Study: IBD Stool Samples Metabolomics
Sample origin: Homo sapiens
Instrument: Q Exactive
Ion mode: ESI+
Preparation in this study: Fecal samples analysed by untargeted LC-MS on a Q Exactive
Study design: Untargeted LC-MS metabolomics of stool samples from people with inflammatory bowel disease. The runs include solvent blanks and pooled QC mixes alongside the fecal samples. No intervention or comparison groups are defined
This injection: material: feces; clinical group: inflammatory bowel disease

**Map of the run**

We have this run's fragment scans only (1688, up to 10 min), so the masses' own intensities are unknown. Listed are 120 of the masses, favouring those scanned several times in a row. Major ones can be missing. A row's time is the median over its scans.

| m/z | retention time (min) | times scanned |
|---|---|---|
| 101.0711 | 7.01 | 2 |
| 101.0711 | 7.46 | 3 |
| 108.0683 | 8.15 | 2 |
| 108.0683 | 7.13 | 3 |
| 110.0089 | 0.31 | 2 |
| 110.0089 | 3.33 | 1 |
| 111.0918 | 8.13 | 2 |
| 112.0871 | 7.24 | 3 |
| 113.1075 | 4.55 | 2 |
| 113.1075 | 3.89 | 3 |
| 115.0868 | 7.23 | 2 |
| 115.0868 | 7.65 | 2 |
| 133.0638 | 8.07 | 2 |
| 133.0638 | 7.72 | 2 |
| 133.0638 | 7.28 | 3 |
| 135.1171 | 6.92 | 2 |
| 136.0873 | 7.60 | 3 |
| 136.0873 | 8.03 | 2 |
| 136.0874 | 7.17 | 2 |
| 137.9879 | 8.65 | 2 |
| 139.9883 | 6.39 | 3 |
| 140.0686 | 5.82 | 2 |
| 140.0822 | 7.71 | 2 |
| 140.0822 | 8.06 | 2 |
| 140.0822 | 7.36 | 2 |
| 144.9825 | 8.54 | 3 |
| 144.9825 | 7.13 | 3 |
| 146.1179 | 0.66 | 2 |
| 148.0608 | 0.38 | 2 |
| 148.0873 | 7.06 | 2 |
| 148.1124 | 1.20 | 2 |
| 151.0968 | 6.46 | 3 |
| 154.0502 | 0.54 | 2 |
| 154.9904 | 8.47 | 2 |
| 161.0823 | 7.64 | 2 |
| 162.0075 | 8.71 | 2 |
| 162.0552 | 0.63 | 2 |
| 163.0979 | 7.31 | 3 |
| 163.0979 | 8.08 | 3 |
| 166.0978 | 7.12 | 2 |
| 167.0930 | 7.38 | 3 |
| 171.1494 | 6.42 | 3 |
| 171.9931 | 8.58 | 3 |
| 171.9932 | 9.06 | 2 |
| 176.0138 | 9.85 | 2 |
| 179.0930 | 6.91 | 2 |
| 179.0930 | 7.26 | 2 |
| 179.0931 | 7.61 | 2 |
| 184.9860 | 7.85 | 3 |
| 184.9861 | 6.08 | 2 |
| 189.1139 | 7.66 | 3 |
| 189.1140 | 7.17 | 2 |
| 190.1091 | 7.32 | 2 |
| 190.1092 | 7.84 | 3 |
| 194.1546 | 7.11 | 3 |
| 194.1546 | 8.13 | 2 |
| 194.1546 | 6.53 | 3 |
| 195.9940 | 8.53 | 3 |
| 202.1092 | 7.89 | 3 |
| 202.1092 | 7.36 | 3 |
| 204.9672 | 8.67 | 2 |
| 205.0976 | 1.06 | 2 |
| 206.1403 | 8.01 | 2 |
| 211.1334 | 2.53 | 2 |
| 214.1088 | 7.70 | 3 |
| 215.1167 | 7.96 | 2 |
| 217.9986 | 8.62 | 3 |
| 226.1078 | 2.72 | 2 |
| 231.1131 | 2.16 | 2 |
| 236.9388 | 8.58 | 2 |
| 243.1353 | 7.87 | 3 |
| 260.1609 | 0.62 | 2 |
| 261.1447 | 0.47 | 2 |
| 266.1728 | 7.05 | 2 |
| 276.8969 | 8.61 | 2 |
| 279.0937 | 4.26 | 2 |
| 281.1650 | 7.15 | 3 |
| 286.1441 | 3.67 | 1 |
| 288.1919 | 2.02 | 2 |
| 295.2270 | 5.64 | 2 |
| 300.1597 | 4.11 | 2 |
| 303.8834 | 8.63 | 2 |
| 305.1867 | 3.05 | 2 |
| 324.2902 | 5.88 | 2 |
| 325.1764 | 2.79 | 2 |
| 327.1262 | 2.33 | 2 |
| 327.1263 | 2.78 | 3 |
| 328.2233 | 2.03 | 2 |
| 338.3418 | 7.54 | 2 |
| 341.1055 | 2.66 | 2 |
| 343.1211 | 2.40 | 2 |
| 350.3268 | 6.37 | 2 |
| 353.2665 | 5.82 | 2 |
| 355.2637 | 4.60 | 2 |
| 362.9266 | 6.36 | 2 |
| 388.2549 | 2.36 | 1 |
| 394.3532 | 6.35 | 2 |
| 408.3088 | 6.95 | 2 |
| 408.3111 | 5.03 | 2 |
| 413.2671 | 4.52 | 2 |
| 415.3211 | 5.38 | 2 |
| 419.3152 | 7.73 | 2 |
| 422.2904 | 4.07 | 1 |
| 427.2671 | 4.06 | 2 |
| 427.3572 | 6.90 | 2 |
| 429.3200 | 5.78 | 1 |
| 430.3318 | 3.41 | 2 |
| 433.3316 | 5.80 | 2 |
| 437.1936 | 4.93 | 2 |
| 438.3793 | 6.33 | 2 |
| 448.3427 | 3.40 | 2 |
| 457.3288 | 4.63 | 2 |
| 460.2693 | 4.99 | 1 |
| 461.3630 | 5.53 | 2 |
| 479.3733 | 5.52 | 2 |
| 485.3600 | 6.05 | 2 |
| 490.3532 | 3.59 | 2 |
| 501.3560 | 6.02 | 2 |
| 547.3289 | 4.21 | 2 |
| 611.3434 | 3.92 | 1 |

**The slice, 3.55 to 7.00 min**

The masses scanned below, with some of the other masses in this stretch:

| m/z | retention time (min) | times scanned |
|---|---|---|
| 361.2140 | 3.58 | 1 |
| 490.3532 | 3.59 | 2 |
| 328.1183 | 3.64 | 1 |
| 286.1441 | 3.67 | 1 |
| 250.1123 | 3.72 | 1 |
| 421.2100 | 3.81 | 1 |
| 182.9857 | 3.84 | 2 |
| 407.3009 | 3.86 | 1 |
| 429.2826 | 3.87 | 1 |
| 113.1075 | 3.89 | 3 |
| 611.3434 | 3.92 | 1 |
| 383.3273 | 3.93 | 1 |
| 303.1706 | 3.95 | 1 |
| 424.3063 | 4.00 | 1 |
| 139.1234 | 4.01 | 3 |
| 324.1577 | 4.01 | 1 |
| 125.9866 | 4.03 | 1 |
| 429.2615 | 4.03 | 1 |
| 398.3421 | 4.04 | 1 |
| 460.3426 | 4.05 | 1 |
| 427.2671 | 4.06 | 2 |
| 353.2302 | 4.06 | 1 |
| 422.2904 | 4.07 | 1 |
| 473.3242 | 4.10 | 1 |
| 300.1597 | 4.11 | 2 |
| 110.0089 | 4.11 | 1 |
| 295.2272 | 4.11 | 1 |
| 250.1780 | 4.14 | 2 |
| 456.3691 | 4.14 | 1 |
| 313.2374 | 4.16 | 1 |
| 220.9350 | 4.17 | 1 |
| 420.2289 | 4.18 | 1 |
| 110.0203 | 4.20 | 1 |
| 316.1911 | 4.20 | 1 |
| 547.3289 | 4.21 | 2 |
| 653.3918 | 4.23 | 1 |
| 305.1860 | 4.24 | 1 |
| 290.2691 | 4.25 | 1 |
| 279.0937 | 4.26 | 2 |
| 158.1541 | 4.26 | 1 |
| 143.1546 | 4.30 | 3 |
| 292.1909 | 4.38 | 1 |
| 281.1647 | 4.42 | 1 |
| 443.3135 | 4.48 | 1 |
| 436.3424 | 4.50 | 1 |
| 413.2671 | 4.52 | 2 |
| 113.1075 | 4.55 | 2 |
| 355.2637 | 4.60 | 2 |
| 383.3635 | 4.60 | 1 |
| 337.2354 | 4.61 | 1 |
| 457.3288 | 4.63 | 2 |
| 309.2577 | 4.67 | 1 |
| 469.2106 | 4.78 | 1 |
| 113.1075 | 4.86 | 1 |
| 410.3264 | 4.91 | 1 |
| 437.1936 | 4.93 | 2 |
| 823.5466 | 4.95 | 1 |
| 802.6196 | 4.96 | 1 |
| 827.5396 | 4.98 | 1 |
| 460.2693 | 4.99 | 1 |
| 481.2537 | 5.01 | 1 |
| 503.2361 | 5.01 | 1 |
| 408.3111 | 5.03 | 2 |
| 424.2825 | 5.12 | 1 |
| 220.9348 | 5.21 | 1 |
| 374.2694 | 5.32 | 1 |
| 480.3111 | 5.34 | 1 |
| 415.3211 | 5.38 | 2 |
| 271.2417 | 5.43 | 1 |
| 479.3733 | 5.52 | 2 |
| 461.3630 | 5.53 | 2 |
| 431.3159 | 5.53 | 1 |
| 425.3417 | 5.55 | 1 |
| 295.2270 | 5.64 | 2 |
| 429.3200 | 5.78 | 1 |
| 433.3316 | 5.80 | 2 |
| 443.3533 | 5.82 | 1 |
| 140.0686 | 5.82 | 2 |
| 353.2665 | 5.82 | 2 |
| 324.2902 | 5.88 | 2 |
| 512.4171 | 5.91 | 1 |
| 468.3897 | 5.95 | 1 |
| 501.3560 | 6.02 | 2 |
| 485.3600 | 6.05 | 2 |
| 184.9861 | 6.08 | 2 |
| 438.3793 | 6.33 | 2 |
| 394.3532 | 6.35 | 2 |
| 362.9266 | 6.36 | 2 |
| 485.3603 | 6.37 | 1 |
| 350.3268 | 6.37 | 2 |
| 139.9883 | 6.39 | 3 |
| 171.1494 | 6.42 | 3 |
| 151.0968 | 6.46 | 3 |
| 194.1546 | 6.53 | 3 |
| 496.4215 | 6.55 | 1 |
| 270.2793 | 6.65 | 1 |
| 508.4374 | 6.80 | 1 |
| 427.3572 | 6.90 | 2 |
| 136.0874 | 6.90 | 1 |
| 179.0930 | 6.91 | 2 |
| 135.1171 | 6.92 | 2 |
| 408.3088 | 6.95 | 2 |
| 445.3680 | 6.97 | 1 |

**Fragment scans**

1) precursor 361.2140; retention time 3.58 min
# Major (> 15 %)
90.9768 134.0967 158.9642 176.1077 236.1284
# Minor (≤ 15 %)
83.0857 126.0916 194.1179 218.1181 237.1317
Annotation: Fragments with one fitting formula: 134.0967 C9H12N+, 126.0916 C7H12NO+, 83.0857 C6H11+.

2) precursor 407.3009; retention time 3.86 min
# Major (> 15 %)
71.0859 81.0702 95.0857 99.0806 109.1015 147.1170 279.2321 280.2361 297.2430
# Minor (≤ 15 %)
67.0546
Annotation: Ion C21H43O7+, likely [M+H]+ of C21H42O7; structure open.
Fragment ions: 67.0546: C5H7+; 71.0859: C5H11+; 81.0702: C6H9+; 95.0857: C7H11+; 99.0806: C6H11O+; 109.1015: C8H13+; 147.1170: C11H15+; 279.2321: C18H31O2+; 297.2430: C18H33O3+

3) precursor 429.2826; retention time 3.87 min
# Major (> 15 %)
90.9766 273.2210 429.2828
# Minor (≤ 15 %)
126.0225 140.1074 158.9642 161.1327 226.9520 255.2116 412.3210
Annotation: Comes out with scan 2, and the two masses fit one molecule, C21H42O7, as [M+H]+ there and [M+Na]+ here. The ion is then C21H42NaO7+.

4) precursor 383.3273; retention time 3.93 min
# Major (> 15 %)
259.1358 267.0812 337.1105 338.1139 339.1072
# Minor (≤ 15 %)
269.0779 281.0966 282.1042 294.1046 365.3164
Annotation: The ion is C22H43N2O3+. A better scan would help confirm this. Much of the strong signal is not assigned to this ion.

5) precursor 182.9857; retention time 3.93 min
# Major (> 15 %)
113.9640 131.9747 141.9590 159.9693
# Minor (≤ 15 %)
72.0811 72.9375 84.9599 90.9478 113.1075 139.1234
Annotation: Likely inorganic or metal-containing ion.

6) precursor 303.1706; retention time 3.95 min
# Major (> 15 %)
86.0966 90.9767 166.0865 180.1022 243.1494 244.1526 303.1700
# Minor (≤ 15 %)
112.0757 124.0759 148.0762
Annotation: Ion C17H23N2O3+, likely [M+H]+ of C17H22N2O3; structure open.
Ranked candidates for C17H22N2O3 [M+H]+: 0.29 CCC1=C(C)C(=O)NC1=Cc1[nH]c(C)c(CCC(=O)O)c1C; 0.71 none of these
Fragment ions: 86.0966: C5H12N+; 112.0757: C6H10NO+; 124.0759: C7H10NO+; 148.0762: C9H10NO+; 166.0865: C9H12NO2+; 180.1022: C10H14NO2+; 243.1494: C15H19N2O+ (C2H4O2 lost); 303.1700: C17H23N2O3+ precursor

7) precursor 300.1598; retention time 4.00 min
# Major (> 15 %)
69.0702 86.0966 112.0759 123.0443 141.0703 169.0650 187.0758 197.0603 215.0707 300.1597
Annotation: Tentatively O=C(C=CC=CC=Cc1ccc(O)c(O)c1)N1CCCCC1 (C18H21NO3, [M+H]+).
Ranked candidates for C18H21NO3 [M+H]+: 0.56 O=C(C=CC=CC=Cc1ccc(O)c(O)c1)N1CCCCC1; 0.44 none of these
Fragment ions: 69.0702: C5H9+; 86.0966: C5H12N+; 112.0759: C6H10NO+; 123.0443: C7H7O2+; 141.0703: C11H9+; 169.0650: C12H9O+; 187.0758: C12H11O2+; 197.0603: C13H9O2+; 215.0707: C13H11O3+ (C5H11N lost); 300.1597: C18H22NO3+ precursor

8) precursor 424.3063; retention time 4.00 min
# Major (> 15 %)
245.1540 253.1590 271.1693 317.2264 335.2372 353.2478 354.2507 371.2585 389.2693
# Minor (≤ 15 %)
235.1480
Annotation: Tentatively 7-Ketodeoxycholic acid, CC(CCC(=O)O)C1CCC2C3C(=O)CC4CC(O)CCC4(C)C3CC(O)C12C (C24H38O5, [M+NH4]+). Likely class: Steroids and steroid derivatives.
Ranked candidates for C24H38O5 [M+NH4]+: 0.66 7-Ketodeoxycholic acid, CC(CCC(=O)O)C1CCC2C3C(=O)CC4CC(O)CCC4(C)C3CC(O)C12C; 0.34 none of these
Fragment ions: 335.2372: C24H31O+; 353.2478: C24H33O2+; 371.2585: C24H35O3+ (2 H2O + NH3 lost); 389.2693: C24H37O4+ (H2O + NH3 lost)

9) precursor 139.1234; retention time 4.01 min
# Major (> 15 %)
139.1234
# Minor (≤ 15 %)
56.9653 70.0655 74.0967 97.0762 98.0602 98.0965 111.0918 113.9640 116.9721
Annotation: Best ion formula, uncertain: C8H15N2+. This spectrum alone may not be enough to confirm it.
Fragment ions: 70.0655: C4H8N+ (C4H7N lost); 74.0967: C4H12N+ (C4H3N lost); 97.0762: C5H9N2+ (C3H6 lost); 98.0965: C6H12N+ (C2H3N lost); 111.0918: C6H11N2+ (C2H4 lost); 139.1234: C8H15N2+ precursor

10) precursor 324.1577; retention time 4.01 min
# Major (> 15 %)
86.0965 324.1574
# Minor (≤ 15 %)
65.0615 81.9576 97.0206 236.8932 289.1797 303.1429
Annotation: Tentatively Dihydrocodeine, COc1ccc2c3c1OC1C(O)CCC4C(C2)N(C)CCC341 (C18H23NO3, [M+Na]+).
Ranked candidates for C18H23NO3 [M+Na]+: 0.56 Dihydrocodeine, COc1ccc2c3c1OC1C(O)CCC4C(C2)N(C)CCC341; 0.44 none of these
Fragment ions: 86.0965: C5H12N+; 324.1574: C18H23NNaO3+ precursor

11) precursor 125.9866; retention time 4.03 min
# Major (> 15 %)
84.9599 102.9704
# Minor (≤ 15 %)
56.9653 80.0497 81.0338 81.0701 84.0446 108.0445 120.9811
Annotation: Reads as calcium adduct ion (CaC3H4NO2+).

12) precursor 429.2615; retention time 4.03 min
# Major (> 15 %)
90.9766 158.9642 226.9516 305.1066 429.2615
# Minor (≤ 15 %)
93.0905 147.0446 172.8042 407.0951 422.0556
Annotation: Elutes with scan 8, and the two masses fit one molecule, C24H38O5, as [M+NH4]+ there and [M+Na]+ here. The ion is then C24H38NaO5+.

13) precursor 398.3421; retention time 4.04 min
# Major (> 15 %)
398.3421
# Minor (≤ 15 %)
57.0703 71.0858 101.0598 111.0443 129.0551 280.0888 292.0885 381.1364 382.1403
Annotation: Best ion formula, uncertain: C27H44NO+. A better scan would help confirm this.

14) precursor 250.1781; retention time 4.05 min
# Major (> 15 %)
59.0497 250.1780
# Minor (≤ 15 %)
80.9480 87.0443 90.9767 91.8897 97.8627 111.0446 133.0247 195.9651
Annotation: The ion is C13H25NNaO2+. This ion alone may not settle the call.

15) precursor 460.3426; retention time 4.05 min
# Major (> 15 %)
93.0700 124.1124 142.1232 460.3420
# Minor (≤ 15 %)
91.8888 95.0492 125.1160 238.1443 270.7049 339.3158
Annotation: Best ion formula, uncertain: C28H46NO4+. This ion alone may not settle the call.
Fragment ions: 93.0700: C7H9+; 95.0492: C6H7O+; 124.1124: C8H14N+; 142.1232: C8H16NO+; 238.1443: C13H20NO3+; 460.3420: C28H46NO4+ precursor

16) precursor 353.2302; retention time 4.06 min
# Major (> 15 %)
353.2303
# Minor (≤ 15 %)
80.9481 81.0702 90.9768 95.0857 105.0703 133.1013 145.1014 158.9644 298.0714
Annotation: Best ion formula, uncertain: C18H34NaO5+. A better scan would help confirm this.

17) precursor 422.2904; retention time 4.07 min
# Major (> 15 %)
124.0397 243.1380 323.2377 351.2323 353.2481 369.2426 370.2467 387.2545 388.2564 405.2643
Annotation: Ion C24H40NO5+, likely [M+NH4]+ of C24H36O5; structure open.
Ranked candidates for C24H36O5 [M+NH4]+: 0.26 3a-7,12-diketo-cholanic-acid, CC(CCC(=O)O)C1CCC2C3C(=O)CC4CC(O)CCC4(C)C3CC(=O)C12C; 0.09 3alpha,12alpha-Dihydroxy-6-oxo-5beta-chol-7-en-24-oic Acid, CC(CCC(=O)O)C1CCC2C3=CC(=O)C4CC(O)CCC4(C)C3CC(O)C21C; 0.65 none of these
Fragment ions: 323.2377: C23H31O+; 351.2323: C24H31O2+; 369.2426: C24H33O3+ (2 H2O + NH3 lost); 387.2545: C24H35O4+ (H2O + NH3 lost); 405.2643: C24H37O5+ (NH3 lost)

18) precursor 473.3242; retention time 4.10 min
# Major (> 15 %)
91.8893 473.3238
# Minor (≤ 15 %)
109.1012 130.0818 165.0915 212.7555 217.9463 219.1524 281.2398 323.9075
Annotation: The ion is C27H46NaO5+. This ion alone may not settle the call.

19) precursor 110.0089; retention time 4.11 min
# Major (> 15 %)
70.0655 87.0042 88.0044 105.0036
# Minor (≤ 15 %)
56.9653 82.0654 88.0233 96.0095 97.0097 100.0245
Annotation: Reads as magnesium adduct ion (MgC3H4NO2+).

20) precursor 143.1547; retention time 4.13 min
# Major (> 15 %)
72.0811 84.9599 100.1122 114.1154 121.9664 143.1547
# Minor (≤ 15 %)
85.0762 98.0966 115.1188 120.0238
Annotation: Ion C8H19N2+, likely [M+H]+ of C8H18N2; structure open.
Fragment ions: 72.0811: C4H10N+ (C4H9N lost); 85.0762: C4H9N2+ (C4H10 lost); 98.0966: C6H12N+ (C2H7N lost); 100.1122: C6H14N+ (C2H5N lost); 143.1547: C8H19N2+ precursor

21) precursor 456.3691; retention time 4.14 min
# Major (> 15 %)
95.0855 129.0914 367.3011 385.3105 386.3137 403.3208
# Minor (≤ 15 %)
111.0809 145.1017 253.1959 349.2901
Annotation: [M+NH4]+ of C26H46O5; a weak lead is CC(O)C(O)CCC(C)C1CCC2C3C(O)CC4CC(O)CCC4(C)C3CC(O)C12C or something close to it. Likely class: Steroids and steroid derivatives.
Ranked candidates for C26H46O5 [M+NH4]+: 0.22 CC(O)C(O)CCC(C)C1CCC2C3C(O)CC4CC(O)CCC4(C)C3CC(O)C12C; 0.13 CC(CCC(O)CCO)C1CCC2C3C(O)CC4CC(O)CCC4(C)C3CC(O)C12C; 0.65 none of these
Fragment ions: 95.0855: C7H11+; 111.0809: C7H11O+; 129.0914: C7H13O2+; 145.1017: C11H13+; 367.3011: C26H39O+; 385.3105: C26H41O2+; 403.3208: C26H43O3+ (2 H2O + NH3 lost)

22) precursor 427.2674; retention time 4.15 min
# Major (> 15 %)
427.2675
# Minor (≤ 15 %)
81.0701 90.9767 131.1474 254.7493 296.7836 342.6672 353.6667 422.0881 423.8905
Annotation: The ion is C21H40NaO7+. This ion alone may not settle the call.

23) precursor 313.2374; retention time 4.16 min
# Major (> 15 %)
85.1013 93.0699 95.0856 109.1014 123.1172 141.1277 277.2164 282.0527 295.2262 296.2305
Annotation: Ion C18H33O4+, likely [M+H]+ of C18H32O4; structure open.
Fragment ions: 85.1013: C6H13+; 93.0699: C7H9+; 95.0856: C7H11+; 109.1014: C8H13+; 123.1172: C9H15+; 141.1277: C9H17O+; 277.2164: C18H29O2+ (2 H2O lost)

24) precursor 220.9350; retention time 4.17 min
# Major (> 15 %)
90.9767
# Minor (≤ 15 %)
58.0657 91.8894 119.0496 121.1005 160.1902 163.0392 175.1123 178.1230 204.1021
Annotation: Likely inorganic or metal-containing ion. A better scan would help confirm this.

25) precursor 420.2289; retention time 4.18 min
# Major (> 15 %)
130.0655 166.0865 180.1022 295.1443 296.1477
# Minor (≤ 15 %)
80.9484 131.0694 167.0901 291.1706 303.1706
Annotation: Best ion formula, uncertain: C25H30N3O3+.
Fragment ions: 130.0655: C9H8N+; 166.0865: C9H12NO2+; 180.1022: C10H14NO2+; 291.1706: C16H23N2O3+; 295.1443: C18H19N2O2+; 303.1706: C17H23N2O3+

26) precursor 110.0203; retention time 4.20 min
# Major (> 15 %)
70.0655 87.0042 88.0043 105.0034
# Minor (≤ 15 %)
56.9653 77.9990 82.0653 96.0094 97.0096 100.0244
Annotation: Likely inorganic or metal-containing ion.

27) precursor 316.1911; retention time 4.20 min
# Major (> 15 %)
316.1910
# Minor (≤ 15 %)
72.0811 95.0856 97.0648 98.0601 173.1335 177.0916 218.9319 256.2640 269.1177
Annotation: Ion C19H26NO3+, likely [M+H]+ of C19H25NO3; structure open. A better scan would help confirm this.
Fragment ions: 72.0811: C4H10N+; 95.0856: C7H11+; 97.0648: C6H9O+; 98.0601: C5H8NO+; 173.1335: C13H17+; 177.0916: C11H13O2+; 316.1910: C19H26NO3+ precursor

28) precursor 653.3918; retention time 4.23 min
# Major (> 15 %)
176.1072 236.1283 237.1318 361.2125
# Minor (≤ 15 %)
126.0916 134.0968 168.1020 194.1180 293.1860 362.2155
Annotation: Fragments with one fitting formula: 134.0968 C9H12N+, 126.0916 C7H12NO+.

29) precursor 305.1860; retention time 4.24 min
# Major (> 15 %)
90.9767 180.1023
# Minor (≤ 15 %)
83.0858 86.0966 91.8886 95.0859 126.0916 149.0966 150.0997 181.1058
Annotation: Fragments with one fitting formula: 149.0966 C10H13O+, 126.0916 C7H12NO+, 83.0858 C6H11+.

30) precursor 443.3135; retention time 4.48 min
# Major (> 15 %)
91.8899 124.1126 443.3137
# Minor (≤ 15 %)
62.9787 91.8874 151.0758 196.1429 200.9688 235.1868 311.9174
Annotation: The ion is C26H44NaO4+. This ion alone may not settle the call.

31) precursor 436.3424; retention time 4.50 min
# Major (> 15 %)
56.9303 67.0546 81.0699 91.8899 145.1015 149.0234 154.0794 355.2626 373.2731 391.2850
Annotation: The ion is C26H46NO4+.

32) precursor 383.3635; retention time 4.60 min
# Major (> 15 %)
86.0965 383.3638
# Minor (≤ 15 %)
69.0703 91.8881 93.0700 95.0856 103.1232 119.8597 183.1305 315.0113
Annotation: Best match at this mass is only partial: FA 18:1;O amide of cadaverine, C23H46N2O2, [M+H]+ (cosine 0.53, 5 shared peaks). Formula candidates: C23H47N2O2+, score 0.46. Fragments with one fitting formula: 103.1232 C5H15N2+, 95.0856 C7H11+, 93.0700 C7H9+, 86.0965 C5H12N+, 69.0703 C5H9+. Possible markers: 86.0965 (leucine or isoleucine immonium).

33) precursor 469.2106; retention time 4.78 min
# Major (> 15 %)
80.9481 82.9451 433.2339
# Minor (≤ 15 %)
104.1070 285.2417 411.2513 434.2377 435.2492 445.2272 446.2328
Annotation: Precursor loses HCl to 433.2339. Fragments with one fitting formula: 104.1070 C5H14NO+.

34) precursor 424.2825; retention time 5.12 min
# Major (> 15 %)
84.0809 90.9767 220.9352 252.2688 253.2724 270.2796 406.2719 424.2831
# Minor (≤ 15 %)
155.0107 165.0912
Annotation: Best ion formula, uncertain: C20H43NO6P+. Likely class: Glycerophospholipids.
Fragment ions: 84.0809: C5H10N+; 155.0107: C3H8O5P+; 165.0912: C10H13O2+; 252.2688: C17H34N+; 270.2796: C17H36NO+; 406.2719: C20H41NO5P+ (H2O lost); 424.2831: C20H43NO6P+ precursor

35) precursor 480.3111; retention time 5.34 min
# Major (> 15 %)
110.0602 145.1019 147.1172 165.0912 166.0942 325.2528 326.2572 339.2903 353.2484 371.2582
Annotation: Ion C30H42NO4+, likely [M+H]+ of C30H41NO4; structure open.
Ranked candidates for C30H41NO4 [M+H]+: 0.09 CC(CCC(=O)Nc1ccc(O)cc1)C1CCC2C3CCC4CC(=O)CCC4(C)C3CC(=O)C12C (in silico); 0.06 CC(CCC(=O)Nc1ccccc1O)C1CCC2C3CCC4CC(=O)CCC4(C)C3CC(=O)C12C (in silico); 0.85 none of these
Fragment ions: 110.0602: C6H8NO+; 145.1019: C11H13+; 147.1172: C11H15+; 165.0912: C10H13O2+; 325.2528: C23H33O+; 353.2484: C24H33O2+; 371.2582: C24H35O3+

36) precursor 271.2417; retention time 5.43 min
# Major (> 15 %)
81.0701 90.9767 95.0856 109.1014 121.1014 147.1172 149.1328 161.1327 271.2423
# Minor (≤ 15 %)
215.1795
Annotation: Best ion formula, uncertain: C20H31+.
Fragment ions: 81.0701: C6H9+; 95.0856: C7H11+; 109.1014: C8H13+; 121.1014: C9H13+; 147.1172: C11H15+; 149.1328: C11H17+; 161.1327: C12H17+; 215.1795: C16H23+ (C4H8 lost); 271.2423: C20H31+ precursor

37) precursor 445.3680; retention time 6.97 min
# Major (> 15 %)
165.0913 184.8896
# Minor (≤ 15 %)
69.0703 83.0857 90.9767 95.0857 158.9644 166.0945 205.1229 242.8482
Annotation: Ion C29H49O3+, likely [M+H]+ of C29H48O3; structure open. Likely class: Prenol lipids.
Ranked candidates for C29H48O3 [M+H]+: 0.10 Cc1c(C)c2c(c(C)c1O)CC(=O)C(C)(CCCC(C)CCCC(C)CCCC(C)C)O2; 0.90 none of these
Fragment ions: 69.0703: C5H9+; 83.0857: C6H11+; 95.0857: C7H11+; 165.0913: C10H13O2+; 205.1229: C13H17O2+

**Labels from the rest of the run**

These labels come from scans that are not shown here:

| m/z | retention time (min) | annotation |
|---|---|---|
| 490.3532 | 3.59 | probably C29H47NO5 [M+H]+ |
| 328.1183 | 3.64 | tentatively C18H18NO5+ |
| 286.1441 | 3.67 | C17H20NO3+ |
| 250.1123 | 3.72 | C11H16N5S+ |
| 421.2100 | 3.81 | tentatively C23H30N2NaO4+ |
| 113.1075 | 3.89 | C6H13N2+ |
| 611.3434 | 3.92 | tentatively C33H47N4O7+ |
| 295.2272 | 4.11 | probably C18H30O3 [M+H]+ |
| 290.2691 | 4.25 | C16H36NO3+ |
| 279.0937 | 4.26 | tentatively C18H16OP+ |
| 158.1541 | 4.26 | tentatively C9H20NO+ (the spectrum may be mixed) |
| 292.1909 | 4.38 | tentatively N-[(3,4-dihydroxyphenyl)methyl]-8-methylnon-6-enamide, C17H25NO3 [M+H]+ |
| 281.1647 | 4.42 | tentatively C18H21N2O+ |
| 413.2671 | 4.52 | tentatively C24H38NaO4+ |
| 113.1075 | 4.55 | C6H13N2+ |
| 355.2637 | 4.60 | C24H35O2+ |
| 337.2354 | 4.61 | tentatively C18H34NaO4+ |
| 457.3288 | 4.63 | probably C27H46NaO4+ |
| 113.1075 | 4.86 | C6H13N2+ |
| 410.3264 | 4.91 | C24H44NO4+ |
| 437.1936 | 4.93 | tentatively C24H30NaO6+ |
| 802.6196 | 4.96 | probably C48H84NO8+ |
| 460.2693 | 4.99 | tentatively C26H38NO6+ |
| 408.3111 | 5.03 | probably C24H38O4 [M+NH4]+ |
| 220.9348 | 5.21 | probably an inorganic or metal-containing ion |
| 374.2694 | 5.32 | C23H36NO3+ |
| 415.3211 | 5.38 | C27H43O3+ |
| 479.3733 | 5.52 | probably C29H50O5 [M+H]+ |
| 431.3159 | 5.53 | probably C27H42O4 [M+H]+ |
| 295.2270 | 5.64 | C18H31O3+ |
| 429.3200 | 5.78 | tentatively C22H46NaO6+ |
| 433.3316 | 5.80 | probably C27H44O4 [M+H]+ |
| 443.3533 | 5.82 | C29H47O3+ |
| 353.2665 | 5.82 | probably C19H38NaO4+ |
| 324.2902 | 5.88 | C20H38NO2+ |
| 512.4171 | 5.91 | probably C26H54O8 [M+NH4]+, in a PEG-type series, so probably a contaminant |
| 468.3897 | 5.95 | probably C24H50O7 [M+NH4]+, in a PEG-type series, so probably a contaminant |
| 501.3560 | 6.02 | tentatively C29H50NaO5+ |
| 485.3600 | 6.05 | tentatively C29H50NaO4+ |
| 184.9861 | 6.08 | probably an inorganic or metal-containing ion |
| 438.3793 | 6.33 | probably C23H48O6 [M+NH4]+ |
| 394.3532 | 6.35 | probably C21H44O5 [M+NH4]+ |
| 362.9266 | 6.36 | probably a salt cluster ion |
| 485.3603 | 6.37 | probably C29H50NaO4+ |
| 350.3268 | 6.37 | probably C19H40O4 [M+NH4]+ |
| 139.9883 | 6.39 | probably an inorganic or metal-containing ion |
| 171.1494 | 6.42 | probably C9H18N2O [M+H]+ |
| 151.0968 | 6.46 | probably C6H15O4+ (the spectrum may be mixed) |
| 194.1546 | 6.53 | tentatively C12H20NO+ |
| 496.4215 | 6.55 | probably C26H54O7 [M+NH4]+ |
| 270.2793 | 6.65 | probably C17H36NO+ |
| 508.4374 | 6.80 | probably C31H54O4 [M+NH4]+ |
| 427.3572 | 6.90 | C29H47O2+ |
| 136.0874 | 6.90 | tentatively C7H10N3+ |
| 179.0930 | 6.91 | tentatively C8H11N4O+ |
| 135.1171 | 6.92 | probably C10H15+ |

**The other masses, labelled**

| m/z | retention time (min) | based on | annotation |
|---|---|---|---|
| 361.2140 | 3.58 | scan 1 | unknown |
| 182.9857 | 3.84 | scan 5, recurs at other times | probably an inorganic or metal-containing ion (perhaps background, or a peak's tail) |
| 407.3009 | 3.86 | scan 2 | probably C21H42O7 [M+H]+ |
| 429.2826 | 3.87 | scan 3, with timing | probably [M+Na]+ of the molecule that gives 407.3009 (C21H42O7) |
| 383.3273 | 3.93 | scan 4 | probably C22H43N2O3+ (the spectrum may be mixed) |
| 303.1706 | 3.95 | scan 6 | probably C17H22N2O3 [M+H]+ |
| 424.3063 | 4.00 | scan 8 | tentatively 7-Ketodeoxycholic acid, C24H38O5 [M+NH4]+ |
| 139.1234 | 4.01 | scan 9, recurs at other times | tentatively C8H15N2+ (perhaps background, or a peak's tail) |
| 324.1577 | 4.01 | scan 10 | tentatively Dihydrocodeine, C18H23NO3 [M+Na]+ |
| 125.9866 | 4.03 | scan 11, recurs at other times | probably a calcium adduct ion (perhaps background, or a peak's tail) |
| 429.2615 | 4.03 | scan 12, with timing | probably [M+Na]+ of the molecule that gives 424.3063 (tentatively 7-Ketodeoxycholic acid) |
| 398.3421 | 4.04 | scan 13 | tentatively C27H44NO+ |
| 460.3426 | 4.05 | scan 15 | tentatively C28H46NO4+ |
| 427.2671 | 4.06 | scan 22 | probably C21H40NaO7+ |
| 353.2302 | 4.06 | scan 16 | tentatively C18H34NaO5+ |
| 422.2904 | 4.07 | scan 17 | probably C24H36O5 [M+NH4]+ |
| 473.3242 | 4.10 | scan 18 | probably C27H46NaO5+ |
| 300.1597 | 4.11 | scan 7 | tentatively O=C(C=CC=CC=Cc1ccc(O)c(O)c1)N1CCCCC1, C18H21NO3 [M+H]+ |
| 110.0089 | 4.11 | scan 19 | probably a magnesium adduct ion |
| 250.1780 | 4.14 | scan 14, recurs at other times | probably C13H25NNaO2+ (perhaps background, or a peak's tail) |
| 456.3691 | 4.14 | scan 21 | tentatively CC(O)C(O)CCC(C)C1CCC2C3C(O)CC4CC(O)CCC4(C)C3CC(O)C12C or an isomer, C26H46O5 [M+NH4]+ |
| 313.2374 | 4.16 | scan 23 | probably C18H32O4 [M+H]+ |
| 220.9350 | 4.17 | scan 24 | probably an inorganic or metal-containing ion |
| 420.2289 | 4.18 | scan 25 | tentatively C25H30N3O3+ |
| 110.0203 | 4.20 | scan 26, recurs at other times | probably an inorganic or metal-containing ion (perhaps background, or a peak's tail) |
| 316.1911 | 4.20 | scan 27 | probably C19H25NO3 [M+H]+ |
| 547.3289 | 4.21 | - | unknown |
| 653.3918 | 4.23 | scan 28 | unknown |
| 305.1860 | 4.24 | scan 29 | unknown |
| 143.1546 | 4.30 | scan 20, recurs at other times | probably C8H18N2 [M+H]+ (perhaps background, or a peak's tail) |
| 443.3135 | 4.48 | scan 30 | probably C26H44NaO4+ |
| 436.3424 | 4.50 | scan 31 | probably C26H46NO4+ |
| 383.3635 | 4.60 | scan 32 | unknown |
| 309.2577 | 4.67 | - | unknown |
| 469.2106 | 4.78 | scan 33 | unknown |
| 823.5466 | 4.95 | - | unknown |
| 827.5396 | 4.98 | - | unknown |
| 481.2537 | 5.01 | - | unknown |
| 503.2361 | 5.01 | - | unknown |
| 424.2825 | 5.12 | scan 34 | tentatively C20H43NO6P+ |
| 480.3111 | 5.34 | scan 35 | probably C30H41NO4 [M+H]+ |
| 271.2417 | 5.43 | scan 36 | tentatively C20H31+ |
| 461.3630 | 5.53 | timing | probably [M+H-H2O]+ of the molecule that gives 479.3733 (C29H50O5) |
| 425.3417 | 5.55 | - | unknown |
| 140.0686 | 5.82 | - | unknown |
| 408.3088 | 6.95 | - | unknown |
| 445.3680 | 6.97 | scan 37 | probably C29H48O3 [M+H]+ |

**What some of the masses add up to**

- At 3.86 min, 2 masses probably come from one molecule, C21H42O7: 407.3009 [M+H]+ and 429.2826 [M+Na]+.
- At 4.00 min, 2 masses probably come from one molecule, tentatively 7-Ketodeoxycholic acid (C24H38O5): 424.3063 [M+NH4]+ and 429.2615 [M+Na]+.
- At 5.52 min, 2 masses probably come from one molecule, C29H50O5: 479.3733 [M+H]+ and 461.3630 [M+H-H2O]+.